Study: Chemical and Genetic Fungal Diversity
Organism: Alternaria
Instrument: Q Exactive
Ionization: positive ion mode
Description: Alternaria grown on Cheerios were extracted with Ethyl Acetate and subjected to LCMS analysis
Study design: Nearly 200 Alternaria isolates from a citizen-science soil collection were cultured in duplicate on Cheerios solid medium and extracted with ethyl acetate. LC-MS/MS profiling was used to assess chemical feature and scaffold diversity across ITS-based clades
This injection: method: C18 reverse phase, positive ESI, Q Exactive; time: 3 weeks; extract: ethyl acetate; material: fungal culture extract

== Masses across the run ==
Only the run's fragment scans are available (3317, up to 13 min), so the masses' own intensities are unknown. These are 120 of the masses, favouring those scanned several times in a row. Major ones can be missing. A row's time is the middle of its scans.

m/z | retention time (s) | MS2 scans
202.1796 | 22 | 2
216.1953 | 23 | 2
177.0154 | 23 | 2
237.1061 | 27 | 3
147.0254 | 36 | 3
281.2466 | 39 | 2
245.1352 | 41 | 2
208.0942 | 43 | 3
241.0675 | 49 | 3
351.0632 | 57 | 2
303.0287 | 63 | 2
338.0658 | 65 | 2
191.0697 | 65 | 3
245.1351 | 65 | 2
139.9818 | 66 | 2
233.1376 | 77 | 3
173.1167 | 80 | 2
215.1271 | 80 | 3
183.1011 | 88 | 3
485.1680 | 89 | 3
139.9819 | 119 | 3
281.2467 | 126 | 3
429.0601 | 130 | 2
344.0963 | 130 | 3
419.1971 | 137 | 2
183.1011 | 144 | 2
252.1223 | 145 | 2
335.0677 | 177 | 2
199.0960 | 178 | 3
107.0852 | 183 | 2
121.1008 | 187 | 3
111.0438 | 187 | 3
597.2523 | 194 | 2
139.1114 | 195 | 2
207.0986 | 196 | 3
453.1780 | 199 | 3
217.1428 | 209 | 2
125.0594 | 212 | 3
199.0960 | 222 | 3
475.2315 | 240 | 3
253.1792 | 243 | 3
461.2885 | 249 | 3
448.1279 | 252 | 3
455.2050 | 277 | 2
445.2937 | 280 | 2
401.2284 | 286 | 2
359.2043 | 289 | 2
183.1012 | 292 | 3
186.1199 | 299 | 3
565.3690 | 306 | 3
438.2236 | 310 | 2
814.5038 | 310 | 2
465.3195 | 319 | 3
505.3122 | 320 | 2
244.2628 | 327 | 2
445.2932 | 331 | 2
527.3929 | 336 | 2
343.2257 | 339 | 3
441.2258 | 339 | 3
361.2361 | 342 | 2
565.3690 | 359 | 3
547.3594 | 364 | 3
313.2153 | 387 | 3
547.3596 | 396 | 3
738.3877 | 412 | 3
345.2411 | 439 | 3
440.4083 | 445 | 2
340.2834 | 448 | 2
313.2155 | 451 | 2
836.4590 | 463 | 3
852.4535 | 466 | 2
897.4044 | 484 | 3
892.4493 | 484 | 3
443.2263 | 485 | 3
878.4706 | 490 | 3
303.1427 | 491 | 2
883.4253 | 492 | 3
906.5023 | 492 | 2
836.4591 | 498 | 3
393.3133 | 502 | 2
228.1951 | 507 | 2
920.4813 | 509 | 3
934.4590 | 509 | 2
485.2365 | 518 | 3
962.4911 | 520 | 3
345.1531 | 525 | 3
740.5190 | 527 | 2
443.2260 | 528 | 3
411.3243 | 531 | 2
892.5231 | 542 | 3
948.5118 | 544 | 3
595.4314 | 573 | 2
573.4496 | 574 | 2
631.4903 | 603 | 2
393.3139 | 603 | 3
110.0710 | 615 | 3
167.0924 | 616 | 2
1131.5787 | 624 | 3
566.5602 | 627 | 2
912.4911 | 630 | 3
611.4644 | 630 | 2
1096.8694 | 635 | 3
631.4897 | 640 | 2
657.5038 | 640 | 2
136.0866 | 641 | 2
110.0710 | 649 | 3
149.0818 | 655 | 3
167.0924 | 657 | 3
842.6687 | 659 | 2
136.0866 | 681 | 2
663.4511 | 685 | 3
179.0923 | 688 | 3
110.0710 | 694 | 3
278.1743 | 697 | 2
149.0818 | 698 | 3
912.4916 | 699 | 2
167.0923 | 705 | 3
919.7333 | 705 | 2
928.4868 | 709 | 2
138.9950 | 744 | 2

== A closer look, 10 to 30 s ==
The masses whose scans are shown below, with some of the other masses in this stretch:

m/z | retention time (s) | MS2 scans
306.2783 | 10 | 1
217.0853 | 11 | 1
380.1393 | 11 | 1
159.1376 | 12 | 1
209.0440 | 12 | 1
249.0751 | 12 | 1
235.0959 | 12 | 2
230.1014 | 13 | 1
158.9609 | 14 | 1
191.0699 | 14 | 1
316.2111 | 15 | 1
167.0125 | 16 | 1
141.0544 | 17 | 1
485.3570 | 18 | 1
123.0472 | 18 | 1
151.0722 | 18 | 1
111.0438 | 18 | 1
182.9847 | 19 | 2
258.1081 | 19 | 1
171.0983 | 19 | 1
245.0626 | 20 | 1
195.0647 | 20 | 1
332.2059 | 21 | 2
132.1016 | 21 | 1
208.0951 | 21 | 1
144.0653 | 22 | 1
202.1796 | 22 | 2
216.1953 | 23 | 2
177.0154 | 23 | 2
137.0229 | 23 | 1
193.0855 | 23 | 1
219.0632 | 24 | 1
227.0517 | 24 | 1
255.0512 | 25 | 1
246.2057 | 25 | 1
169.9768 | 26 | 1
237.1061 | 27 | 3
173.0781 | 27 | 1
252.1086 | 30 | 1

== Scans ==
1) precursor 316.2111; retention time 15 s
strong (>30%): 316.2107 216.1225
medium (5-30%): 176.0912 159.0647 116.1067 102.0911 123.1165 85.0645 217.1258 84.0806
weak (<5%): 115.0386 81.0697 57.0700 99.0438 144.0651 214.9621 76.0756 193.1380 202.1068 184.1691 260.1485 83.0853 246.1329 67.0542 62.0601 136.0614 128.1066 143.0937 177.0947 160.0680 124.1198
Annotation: Tentatively COC(=O)CCC(=O)OCCN1C(C)(C)CC(O)CC1(C)C (C16H29NO5, [M+H]+). Estimated probability 0.64.
Peak assignments: 316.2107 C16H30NO5+ (precursor); 216.1225 C10H18NO4+; 176.0912 C7H14NO4+; 159.0647 C7H11O4+; 123.1165 C9H15+; 116.1067 C6H14NO+; 115.0386 C5H7O3+; 102.0911 C5H12NO+; 85.0645 C5H9O+; 84.0806 C5H10N+; 81.0697 C6H9+
Candidates for C16H29NO5 [M+H]+, with the chance of each: COC(=O)CCC(=O)OCCN1C(C)(C)CC(O)CC1(C)C, p=64%; C=C(CC(=O)OC)OOCCN1C(C)(C)CC(O)CC1(C)C, p=6%; COC(=O)CCC(=O)OCCN1C(C)(C)CCC(O)C1(C)C, p=3%; something else, p=27%

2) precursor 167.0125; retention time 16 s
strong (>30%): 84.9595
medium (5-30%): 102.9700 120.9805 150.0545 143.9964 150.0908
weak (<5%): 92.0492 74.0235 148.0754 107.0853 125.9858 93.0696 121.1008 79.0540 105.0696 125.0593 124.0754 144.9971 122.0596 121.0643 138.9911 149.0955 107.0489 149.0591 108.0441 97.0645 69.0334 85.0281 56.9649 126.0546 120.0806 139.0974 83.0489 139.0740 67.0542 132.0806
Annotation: Probably not a sample metabolite as such: calcium adduct ion, CaC5H7N2O2+. Estimated probability 0.83.

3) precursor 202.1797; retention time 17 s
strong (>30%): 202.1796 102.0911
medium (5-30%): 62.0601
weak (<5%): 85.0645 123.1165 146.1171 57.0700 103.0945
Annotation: Likely 4-Hydroxy-1-(2-hydroxyethyl)-2,2,6,6-tetramethylpiperidine, CC1(C)CC(O)CC(C)(C)N1CCO (C11H23NO2, [M+H]+). Estimated probability 0.78. Likely class: Piperidines.
Peak assignments: 202.1796 C11H24NO2+ (precursor); 123.1165 C9H15+; 102.0911 C5H12NO+; 85.0645 C5H9O+; 62.0601 C2H8NO+
Candidates for C11H23NO2 [M+H]+, with the chance of each: 4-Hydroxy-1-(2-hydroxyethyl)-2,2,6,6-tetramethylpiperidine, CC1(C)CC(O)CC(C)(C)N1CCO, p=78%; 1-(2-hydroxyethyl)-2,2,5,6-tetramethylpiperidin-4-ol, CC1C(O)CC(C)(C)N(CCO)C1C, p=4%; 1-(2-hydroxyethyl)-2,2,5,5-tetramethylpiperidin-4-ol, CC1(C)CN(CCO)C(C)(C)CC1O, p=4%; something else, p=14%

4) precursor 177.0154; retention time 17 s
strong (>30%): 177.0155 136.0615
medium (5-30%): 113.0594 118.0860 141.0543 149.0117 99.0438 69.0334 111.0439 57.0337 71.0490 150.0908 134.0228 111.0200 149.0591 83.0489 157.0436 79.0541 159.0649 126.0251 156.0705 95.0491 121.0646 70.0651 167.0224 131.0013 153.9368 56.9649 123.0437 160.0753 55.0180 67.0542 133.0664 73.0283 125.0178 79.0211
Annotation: Low-mass fragments fit 73.0283 C3H5O2+, 69.0334 C4H5O+, 57.0337 C3H5O+, 55.0180 C3H3O+.

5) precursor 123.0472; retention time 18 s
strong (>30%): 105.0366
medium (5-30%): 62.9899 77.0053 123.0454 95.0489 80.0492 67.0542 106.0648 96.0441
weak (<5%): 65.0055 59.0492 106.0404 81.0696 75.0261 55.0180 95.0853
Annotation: Candidate ion formulas, none certain: C4H11O2S+ 0.68. The first would be C4H10O2S as [M+H]+. Under C4H11O2S+: fragment formulas: 105.0366 C4H9OS+, 77.0053 C2H5OS+, 65.0055 CH5OS+, 62.9899 CH3OS+. Mass differences fit H2O to 105.0366, C2H6O to 77.0053.

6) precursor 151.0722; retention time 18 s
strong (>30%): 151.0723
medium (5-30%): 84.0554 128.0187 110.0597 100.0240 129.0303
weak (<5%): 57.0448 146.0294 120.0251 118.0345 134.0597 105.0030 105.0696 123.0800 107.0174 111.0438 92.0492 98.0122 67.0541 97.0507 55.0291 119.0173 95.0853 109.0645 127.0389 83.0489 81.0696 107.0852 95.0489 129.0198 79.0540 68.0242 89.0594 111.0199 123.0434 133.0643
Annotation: Tentative composition C7H12NaO2+. This ion alone may not settle the call.

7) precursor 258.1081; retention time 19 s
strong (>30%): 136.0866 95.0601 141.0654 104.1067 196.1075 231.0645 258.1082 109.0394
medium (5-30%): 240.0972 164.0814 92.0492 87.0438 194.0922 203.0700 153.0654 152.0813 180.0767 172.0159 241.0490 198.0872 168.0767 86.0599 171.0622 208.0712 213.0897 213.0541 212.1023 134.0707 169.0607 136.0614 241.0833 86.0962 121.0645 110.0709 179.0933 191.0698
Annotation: Ion C10H16N3O5+, likely [M+H]+ of C10H15N3O5; structure open. Estimated probability 0.90.
Peak assignments: 258.1082 C10H16N3O5+ (precursor); 240.0972 C10H14N3O4+ loss of H2O; 212.1023 C9H14N3O3+ loss of CH2O2; 208.0712 C9H10N3O3+; 198.0872 C8H12N3O3+ loss of C2H4O2; 196.1075 C9H14N3O2+ loss of CH2O3; 194.0922 C9H12N3O2+ loss of CH2O2 + H2O; 180.0767 C8H10N3O2+ loss of C2H6O3; 169.0607 C7H9N2O3+ loss of C3H7NO2; 168.0767 C7H10N3O2+ loss of C3H6O3; 164.0814 C8H10N3O+ loss of C2H6O4; 153.0654 C7H9N2O2+; 152.0813 C7H10N3O+; 141.0654 C6H9N2O2+; 136.0866 C7H10N3+; 134.0707 C7H8N3+; 121.0645 C8H9O+; 110.0709 C5H8N3+; 109.0394 C5H5N2O+; 95.0601 C5H7N2+; 92.0492 C6H6N+; 87.0438 C4H7O2+; 86.0962 C5H12N+; 86.0599 C4H8NO+

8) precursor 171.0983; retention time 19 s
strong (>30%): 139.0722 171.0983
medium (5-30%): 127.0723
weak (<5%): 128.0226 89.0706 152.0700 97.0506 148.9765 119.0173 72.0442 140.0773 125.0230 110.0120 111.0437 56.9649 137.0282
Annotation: Likely 2-N-(methoxymethyl)-1,3,5-triazine-2,4,6-triamine, COCNc1nc(N)nc(N)n1 (C5H10N6O, [M+H]+). Estimated probability 0.72. Likely class: Triazines.
Candidates for C5H10N6O [M+H]+, with the chance of each: 2-N-(methoxymethyl)-1,3,5-triazine-2,4,6-triamine, COCNc1nc(N)nc(N)n1, p=72%; something else, p=28%

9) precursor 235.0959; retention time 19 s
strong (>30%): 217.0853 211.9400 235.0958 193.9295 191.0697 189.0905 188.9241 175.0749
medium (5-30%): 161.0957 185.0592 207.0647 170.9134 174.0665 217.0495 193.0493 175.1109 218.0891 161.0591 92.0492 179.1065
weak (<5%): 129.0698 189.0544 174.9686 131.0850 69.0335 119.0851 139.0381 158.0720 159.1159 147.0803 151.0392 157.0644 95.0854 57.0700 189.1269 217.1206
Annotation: Ion C13H15O4+, likely [M+H]+ of C13H14O4; structure open. Estimated probability 0.85.
Peak assignments: 235.0958 C13H15O4+ (precursor); 217.0853 C13H13O3+ loss of H2O; 207.0647 C11H11O4+ loss of C2H4; 193.0493 C10H9O4+ loss of C3H6; 191.0697 C11H11O3+ loss of C2H4O; 189.0905 C12H13O2+ loss of CH2O2; 189.0544 C11H9O3+ loss of C2H6O; 185.0592 C12H9O2+; 179.1065 C11H15O2+ loss of C2O2; 175.0749 C11H11O2+ loss of C2H4O2; 174.0665 C11H10O2+•; 161.0957 C11H13O+ loss of C2H2O3; 161.0591 C10H9O2+ loss of C3H6O2; 131.0850 C10H11+; 129.0698 C10H9+

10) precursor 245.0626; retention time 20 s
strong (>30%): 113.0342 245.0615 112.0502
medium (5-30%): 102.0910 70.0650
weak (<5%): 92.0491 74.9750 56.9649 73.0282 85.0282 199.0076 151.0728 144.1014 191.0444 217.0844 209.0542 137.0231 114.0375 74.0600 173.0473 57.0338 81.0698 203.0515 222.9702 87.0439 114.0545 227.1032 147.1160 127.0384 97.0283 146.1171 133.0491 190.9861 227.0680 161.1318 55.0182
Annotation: Tentative composition C8H14NaO7+. This ion alone may not settle the call. Some main peaks are unassigned, so the spectrum may be mixed.

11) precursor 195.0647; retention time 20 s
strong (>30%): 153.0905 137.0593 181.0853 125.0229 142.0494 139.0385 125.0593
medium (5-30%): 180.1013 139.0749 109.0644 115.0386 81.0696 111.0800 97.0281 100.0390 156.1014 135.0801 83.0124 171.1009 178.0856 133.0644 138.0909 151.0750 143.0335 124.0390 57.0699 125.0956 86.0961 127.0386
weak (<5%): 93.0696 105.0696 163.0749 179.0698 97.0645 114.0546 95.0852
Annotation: Ion C10H11O4+, likely [M+H]+ of C10H10O4; structure open. Estimated probability 0.80.
Peak assignments: 151.0750 C9H11O2+ loss of CO2; 143.0335 C6H7O4+ loss of C4H4; 139.0749 C8H11O2+ loss of C2O2; 139.0385 C7H7O3+ loss of C3H4O; 137.0593 C8H9O2+ loss of C2H2O2; 133.0644 C9H9O+ loss of CH2O3; 127.0386 C6H7O3+ loss of C4H4O; 125.0593 C7H9O2+ loss of C3H2O2; 125.0229 C6H5O3+ loss of C4H6O; 115.0386 C5H7O3+ loss of C5H4O; 111.0800 C7H11O+ loss of C3O3; 109.0644 C7H9O+ loss of C3H2O3; 105.0696 C8H9+ loss of C2H2O4; 97.0281 C5H5O2+ loss of C5H6O2; 93.0696 C7H9+; 83.0124 C4H3O2+; 81.0696 C6H9+

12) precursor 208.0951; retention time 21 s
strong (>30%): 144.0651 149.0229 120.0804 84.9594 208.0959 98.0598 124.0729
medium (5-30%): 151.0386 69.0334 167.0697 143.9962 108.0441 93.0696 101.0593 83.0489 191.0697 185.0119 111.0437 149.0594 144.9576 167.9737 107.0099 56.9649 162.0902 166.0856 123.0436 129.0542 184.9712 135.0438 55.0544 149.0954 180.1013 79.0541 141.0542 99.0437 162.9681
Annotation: Mass differences fit NH3 to 191.0697, C2H2O to 166.0856, CH2O2 to 162.0902, C3H9N to 149.0229. Low-mass fragments fit 149.0954 C10H13O+, 144.0651 C6H10NO3+, 141.0542 C7H9O3+, 129.0542 C6H9O3+, 123.0436 C7H7O2+, 120.0804 C8H10N+, 111.0437 C6H7O2+, 108.0441 C6H6NO+, 101.0593 C5H9O2+, 99.0437 C5H7O2+, 98.0598 C5H8NO+, 93.0696 C7H9+, 83.0489 C5H7O+, 79.0541 C6H7+, 69.0334 C4H5O+, 55.0544 C4H7+.

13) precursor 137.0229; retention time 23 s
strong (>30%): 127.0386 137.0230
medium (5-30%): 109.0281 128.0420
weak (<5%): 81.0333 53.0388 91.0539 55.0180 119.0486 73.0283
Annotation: Ion formula C7H5O3+; adduct and structure open. Some main peaks are unassigned, so the spectrum may be mixed.

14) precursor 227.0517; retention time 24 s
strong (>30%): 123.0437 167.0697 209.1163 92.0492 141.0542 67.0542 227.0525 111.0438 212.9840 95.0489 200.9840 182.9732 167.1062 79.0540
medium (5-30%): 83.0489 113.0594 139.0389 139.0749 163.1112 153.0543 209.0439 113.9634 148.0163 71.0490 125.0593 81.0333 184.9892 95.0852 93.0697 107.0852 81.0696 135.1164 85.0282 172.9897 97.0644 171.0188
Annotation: Ion formula C8H12NaO6+; adduct and structure open. This ion alone may not settle the call. Estimated probability 0.98.
Peak assignments: 227.0525 C8H12NaO6+ (precursor); 153.0543 C8H9O3+; 141.0542 C7H9O3+ loss of CH3NaO3; 139.0389 C7H7O3+; 125.0593 C7H9O2+; 123.0437 C7H7O2+; 113.0594 C6H9O2+; 111.0438 C6H7O2+; 97.0644 C6H9O+; 95.0489 C6H7O+; 85.0282 C4H5O2+; 83.0489 C5H7O+; 81.0696 C6H9+; 81.0333 C5H5O+; 79.0540 C6H7+; 71.0490 C4H7O+; 67.0542 C5H7+

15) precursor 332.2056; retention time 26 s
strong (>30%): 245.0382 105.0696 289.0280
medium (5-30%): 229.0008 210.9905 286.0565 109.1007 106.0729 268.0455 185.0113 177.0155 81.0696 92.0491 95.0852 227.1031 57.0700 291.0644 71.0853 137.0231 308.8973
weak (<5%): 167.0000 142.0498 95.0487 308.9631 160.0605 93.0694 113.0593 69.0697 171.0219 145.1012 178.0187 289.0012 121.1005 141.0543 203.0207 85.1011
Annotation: Tentative composition C16H30NO6+. A better scan would help confirm this. Some main peaks are unassigned, so the spectrum may be mixed.

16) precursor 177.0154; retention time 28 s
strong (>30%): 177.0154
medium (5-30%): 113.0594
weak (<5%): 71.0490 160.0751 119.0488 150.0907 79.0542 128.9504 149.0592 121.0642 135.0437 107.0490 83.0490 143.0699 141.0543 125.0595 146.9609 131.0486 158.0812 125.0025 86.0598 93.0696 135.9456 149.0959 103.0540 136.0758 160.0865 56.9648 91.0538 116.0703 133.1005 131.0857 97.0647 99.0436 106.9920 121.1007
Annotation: Tentative composition C7H6NaO4+. A better scan would help confirm this.

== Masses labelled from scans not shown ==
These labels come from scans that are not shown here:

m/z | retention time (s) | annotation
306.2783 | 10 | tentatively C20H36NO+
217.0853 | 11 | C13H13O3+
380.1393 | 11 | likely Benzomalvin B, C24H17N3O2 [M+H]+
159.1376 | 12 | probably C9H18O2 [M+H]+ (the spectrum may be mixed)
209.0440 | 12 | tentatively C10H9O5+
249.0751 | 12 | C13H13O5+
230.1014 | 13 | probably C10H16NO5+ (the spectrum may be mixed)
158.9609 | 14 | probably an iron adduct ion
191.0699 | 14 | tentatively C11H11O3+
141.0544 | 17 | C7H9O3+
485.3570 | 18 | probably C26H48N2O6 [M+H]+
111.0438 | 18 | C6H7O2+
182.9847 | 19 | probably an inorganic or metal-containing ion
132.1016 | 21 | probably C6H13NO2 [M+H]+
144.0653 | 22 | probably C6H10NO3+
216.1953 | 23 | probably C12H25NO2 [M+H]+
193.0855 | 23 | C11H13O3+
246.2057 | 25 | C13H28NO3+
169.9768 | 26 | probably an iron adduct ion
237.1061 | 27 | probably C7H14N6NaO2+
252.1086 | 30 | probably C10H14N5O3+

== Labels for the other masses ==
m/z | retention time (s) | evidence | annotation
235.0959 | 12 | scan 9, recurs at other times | probably C13H14O4 [M+H]+ (perhaps background, or a peak's tail)
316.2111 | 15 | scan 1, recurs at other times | tentatively COC(=O)CCC(=O)OCCN1C(C)(C)CC(O)CC1(C)C, C16H29NO5 [M+H]+, usually a lab contaminant (perhaps background, or a peak's tail)
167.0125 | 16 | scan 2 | probably a calcium adduct ion
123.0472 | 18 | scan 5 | unknown
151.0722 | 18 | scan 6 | tentatively C7H12NaO2+
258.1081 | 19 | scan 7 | probably C10H15N3O5 [M+H]+
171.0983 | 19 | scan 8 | likely 2-N-(methoxymethyl)-1,3,5-triazine-2,4,6-triamine, C5H10N6O [M+H]+
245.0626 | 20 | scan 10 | tentatively C8H14NaO7+ (the spectrum may be mixed)
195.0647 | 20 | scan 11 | probably C10H10O4 [M+H]+
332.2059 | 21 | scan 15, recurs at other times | tentatively C16H30NO6+ (the spectrum may be mixed) (perhaps background, or a peak's tail)
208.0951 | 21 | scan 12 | unknown
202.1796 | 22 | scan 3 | likely 4-Hydroxy-1-(2-hydroxyethyl)-2,2,6,6-tetramethylpiperidine, C11H23NO2 [M+H]+, usually a lab contaminant
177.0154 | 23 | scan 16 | tentatively C7H6NaO4+
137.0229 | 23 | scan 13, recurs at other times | probably C7H5O3+ (the spectrum may be mixed) (perhaps background, or a peak's tail)
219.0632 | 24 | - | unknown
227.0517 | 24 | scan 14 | probably C8H12NaO6+
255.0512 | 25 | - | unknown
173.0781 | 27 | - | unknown